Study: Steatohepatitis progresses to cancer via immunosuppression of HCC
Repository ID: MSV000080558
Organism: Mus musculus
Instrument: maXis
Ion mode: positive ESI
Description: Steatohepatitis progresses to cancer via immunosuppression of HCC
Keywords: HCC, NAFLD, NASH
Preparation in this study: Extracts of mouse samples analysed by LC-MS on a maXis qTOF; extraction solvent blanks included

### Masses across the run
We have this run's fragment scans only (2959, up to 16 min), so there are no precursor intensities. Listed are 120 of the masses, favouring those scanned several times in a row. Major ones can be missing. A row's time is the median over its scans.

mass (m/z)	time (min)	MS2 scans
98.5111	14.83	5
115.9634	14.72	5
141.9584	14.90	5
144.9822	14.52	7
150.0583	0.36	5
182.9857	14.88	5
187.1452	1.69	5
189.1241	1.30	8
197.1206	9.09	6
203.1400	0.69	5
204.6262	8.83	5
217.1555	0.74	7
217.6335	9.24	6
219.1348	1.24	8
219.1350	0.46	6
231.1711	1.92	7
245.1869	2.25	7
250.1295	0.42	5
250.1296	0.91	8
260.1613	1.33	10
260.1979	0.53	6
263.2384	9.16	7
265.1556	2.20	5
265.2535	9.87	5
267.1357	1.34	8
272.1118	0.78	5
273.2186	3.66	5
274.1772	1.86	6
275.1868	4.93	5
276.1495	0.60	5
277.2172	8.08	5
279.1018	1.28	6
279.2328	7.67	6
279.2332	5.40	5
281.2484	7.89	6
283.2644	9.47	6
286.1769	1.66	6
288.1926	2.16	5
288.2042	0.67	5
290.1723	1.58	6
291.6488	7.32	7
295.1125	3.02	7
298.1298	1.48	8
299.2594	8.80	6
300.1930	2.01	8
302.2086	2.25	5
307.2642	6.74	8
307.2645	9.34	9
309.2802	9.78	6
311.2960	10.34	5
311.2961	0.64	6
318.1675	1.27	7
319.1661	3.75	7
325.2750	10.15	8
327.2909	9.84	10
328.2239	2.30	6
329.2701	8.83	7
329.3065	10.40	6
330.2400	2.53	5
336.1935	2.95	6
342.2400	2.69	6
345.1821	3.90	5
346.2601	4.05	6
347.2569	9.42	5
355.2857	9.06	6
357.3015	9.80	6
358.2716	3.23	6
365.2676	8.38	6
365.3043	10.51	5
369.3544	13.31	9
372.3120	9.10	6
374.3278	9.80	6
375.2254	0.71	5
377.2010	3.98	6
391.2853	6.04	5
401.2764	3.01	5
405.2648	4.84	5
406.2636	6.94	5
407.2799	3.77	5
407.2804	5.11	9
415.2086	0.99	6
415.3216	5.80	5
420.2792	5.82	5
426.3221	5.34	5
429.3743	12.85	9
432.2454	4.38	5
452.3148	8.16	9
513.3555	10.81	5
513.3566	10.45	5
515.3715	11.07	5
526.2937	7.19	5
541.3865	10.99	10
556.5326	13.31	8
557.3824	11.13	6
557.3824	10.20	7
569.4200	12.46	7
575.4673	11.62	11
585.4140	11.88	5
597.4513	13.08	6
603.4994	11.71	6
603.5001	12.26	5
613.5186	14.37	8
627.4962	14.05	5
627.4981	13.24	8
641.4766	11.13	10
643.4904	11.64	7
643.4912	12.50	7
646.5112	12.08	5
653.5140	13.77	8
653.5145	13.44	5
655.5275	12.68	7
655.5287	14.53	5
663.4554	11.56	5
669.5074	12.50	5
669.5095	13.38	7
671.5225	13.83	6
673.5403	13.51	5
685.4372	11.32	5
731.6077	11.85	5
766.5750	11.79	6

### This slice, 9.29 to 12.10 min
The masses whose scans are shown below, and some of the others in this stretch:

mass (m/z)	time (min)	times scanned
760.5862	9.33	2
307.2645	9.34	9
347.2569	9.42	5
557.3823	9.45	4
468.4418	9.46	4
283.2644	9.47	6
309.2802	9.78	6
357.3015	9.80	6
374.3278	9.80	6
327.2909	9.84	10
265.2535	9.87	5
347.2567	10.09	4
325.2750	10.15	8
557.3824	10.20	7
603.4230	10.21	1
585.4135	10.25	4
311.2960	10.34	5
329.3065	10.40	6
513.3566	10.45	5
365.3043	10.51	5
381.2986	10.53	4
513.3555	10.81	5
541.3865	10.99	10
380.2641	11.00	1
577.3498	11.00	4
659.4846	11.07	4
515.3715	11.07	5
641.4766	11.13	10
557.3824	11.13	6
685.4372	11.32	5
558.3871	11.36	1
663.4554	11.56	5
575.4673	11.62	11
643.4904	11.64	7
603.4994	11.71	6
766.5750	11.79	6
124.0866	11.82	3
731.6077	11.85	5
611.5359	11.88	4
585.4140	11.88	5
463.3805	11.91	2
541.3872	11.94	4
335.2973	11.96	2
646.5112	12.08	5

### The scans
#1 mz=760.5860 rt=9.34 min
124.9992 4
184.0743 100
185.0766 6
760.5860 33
The ion is C42H83NO8P+. A better scan would help confirm this.

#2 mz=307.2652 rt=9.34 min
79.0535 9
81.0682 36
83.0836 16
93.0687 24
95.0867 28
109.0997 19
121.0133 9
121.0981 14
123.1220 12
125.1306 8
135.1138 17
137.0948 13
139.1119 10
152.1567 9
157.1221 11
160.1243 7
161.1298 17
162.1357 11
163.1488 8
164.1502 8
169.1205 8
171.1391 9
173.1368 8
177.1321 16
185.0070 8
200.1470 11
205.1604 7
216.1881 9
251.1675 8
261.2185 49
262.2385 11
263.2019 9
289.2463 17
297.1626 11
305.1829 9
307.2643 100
The ion is C20H35O2+. A better scan would help confirm this. Much of the strong signal is not assigned to this ion.

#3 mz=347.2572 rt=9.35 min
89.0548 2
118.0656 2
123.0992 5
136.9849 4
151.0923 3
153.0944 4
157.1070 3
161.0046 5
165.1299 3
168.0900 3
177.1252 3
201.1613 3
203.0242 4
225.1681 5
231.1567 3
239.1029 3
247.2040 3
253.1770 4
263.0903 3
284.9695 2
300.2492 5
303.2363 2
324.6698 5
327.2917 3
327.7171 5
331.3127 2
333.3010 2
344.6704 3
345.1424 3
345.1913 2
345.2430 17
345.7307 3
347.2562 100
Ion formula probably C22H35O3+. A better scan would help confirm this.

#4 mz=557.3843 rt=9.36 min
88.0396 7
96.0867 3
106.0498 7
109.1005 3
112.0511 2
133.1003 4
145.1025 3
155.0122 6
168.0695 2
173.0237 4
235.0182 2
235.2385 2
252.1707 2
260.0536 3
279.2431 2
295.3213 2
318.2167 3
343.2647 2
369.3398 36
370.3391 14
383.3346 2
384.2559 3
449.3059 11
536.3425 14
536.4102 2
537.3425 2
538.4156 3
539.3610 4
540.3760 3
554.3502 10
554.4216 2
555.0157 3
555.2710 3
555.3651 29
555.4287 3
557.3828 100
Small ions: 133.1003 C10H13+, 109.1005 C8H13+, 106.0498 C3H8NO3+, 88.0396 C3H6NO2+.

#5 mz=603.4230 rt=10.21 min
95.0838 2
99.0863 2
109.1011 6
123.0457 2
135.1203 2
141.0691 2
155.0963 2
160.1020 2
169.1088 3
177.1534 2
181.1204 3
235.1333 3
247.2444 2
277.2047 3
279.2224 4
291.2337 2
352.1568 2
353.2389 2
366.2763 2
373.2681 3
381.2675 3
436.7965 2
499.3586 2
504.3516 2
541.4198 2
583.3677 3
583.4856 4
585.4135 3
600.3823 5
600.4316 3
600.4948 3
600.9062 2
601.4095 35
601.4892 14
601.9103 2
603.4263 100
Small ions: 141.0691 C11H9+, 109.1011 C8H13+.

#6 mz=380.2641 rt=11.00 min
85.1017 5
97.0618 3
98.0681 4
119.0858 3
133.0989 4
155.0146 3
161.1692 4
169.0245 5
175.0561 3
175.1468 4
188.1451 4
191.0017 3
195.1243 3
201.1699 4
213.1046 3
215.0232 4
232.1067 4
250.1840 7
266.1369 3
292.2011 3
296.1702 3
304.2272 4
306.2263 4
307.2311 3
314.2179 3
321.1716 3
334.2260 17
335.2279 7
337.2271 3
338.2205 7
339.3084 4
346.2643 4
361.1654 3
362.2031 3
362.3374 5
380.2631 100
Small ions: 119.0858 C9H11+, 85.1017 C6H13+.

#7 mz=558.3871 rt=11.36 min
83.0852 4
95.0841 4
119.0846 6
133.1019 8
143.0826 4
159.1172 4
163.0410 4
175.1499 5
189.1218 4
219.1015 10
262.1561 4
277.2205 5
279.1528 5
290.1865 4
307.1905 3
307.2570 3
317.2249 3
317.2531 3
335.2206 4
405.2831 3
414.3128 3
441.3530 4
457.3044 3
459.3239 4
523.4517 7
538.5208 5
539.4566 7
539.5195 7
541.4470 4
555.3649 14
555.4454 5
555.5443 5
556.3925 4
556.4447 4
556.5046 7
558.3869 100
Small ions: 159.1172 C12H15+, 119.0846 C9H11+, 83.0852 C6H11+.

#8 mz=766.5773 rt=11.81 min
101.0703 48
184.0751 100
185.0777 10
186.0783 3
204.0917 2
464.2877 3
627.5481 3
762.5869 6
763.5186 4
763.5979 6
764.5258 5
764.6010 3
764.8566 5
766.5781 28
The ion is C44H81NO7P+. (p = 0.95). Likely class: Glycerophospholipids. A better scan would help confirm this.
Peaks: 766.5781 = precursor | 184.0751 = C12H10NO+

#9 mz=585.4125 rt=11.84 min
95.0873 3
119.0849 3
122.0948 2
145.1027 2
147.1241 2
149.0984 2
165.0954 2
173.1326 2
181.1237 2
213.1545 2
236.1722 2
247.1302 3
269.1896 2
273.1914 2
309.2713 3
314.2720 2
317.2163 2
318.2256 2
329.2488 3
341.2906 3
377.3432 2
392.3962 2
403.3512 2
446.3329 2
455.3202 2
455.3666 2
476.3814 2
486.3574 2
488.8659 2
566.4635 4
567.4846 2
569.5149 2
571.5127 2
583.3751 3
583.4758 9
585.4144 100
Small ions: 173.1326 C13H17+, 147.1241 C5H15N4O+, 119.0849 C9H11+.

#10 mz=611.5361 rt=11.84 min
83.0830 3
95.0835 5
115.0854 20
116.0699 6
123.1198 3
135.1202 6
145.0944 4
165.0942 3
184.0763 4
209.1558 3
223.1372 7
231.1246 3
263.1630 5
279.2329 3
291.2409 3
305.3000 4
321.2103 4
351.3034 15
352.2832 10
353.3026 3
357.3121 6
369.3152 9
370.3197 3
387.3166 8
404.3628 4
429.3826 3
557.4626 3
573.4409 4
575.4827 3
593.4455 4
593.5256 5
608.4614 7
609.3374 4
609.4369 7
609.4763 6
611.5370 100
Tentatively NAOrn 15:0/16:0, CCCCCCCCCCCCCCC(=O)OC(CCCCCCCC)CCCCCCC(=O)NC(CCCN)C(=O)O or a related isomer (C36H70N2O5, [M+H]+).

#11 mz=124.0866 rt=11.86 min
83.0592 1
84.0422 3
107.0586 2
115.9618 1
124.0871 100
The ion is C6H10N3+. A better scan would help confirm this.

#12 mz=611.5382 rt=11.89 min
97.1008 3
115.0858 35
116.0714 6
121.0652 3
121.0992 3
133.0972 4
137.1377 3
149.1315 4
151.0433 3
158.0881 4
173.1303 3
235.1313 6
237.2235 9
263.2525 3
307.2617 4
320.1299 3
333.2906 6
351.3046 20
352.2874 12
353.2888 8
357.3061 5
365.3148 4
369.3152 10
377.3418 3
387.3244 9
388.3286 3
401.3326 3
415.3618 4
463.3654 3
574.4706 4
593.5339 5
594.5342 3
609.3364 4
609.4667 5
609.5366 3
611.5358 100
[M+H]+ of C36H70N2O5; probably NAOrn 15:0/16:0, CCCCCCCCCCCCCCC(=O)OC(CCCCCCCC)CCCCCCC(=O)NC(CCCN)C(=O)O or a near isomer.

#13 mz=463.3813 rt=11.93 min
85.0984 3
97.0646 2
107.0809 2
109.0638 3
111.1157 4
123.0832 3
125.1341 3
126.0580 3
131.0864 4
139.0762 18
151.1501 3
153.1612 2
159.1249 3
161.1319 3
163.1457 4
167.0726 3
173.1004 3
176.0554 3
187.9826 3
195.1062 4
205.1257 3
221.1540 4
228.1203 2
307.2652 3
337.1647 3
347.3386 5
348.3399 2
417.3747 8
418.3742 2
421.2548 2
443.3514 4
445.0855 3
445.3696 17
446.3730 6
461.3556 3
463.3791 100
The ion is C29H51O4+. A better scan would help confirm this.

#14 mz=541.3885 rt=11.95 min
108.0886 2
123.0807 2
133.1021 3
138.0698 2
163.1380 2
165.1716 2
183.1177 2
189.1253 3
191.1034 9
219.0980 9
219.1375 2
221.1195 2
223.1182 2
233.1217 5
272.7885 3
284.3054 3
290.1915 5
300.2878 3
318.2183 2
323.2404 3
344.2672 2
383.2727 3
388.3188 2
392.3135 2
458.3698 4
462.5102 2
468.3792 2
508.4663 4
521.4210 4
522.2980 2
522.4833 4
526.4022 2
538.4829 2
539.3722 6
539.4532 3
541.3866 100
Ion formula probably C34H53O5+. A better scan would help confirm this.

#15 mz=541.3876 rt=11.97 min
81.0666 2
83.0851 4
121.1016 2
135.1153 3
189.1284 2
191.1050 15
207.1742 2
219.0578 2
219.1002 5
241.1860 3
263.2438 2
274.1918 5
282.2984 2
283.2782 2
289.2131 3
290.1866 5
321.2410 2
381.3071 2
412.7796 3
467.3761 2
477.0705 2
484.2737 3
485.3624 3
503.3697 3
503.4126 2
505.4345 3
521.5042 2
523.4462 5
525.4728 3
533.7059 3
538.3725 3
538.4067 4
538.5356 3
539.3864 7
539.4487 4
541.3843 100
Small ions: 121.1016 C9H13+, 83.0851 C6H11+.

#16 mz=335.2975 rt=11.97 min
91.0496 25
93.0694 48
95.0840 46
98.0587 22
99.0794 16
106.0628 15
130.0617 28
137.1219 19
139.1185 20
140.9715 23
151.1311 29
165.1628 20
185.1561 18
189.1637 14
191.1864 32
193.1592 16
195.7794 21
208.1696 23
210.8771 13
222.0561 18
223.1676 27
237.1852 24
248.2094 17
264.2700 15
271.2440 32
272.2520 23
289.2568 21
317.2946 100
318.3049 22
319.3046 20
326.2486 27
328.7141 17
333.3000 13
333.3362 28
Small ions: 93.0694 C7H9+.

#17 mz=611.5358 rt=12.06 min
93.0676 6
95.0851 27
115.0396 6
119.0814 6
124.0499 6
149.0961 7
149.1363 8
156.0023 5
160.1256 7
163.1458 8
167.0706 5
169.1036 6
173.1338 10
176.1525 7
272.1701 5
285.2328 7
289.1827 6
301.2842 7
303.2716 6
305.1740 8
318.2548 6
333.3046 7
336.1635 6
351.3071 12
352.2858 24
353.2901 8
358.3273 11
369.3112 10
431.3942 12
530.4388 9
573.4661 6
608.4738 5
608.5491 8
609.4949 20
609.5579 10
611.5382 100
The ion is C36H71N2O5+. A better scan would help confirm this.

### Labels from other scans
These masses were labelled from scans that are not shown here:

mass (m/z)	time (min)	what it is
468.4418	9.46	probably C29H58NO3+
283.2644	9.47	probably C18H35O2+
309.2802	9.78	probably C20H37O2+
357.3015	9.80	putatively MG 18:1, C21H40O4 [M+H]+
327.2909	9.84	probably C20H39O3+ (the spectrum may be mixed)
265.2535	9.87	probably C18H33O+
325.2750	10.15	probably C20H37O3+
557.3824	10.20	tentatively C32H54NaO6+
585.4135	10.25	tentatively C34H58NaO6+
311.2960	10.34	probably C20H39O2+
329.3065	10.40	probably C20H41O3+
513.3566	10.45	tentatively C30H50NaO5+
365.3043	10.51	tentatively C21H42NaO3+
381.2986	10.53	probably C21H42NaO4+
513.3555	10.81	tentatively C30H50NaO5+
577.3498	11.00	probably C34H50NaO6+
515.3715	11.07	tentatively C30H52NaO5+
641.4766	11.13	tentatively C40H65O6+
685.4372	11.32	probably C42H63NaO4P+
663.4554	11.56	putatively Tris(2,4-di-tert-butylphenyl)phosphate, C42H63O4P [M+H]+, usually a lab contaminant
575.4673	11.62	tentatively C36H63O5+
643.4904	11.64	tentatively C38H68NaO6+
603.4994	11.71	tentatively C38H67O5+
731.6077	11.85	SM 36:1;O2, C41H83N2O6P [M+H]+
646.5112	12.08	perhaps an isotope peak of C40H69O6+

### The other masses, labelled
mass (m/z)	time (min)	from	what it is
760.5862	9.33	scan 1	probably C42H83NO8P+
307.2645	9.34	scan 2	probably C20H35O2+ (the spectrum may be mixed)
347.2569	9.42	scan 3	tentatively C22H35O3+
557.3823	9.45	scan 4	unlabelled
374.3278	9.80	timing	probably [M+NH4]+ of the molecule that gives 357.3015 (putatively MG 18:1)
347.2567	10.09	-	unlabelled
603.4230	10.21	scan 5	unlabelled
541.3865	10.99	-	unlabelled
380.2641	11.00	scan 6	unlabelled
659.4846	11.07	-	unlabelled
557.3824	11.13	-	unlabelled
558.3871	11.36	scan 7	unlabelled
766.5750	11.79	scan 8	probably C44H81NO7P+
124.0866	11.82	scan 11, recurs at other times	probably C6H10N3+ (perhaps background, or a peak's tail)
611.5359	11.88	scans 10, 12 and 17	likely NAOrn 15:0/16:0 or an isomer, C36H70N2O5 [M+H]+
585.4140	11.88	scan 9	unlabelled
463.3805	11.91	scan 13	probably C29H51O4+
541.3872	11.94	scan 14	tentatively C34H53O5+
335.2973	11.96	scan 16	unlabelled

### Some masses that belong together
- At 9.80 min, 2 masses probably come from one molecule, putatively MG 18:1 (C21H40O4): 357.3015 [M+H]+ and 374.3278 [M+NH4]+.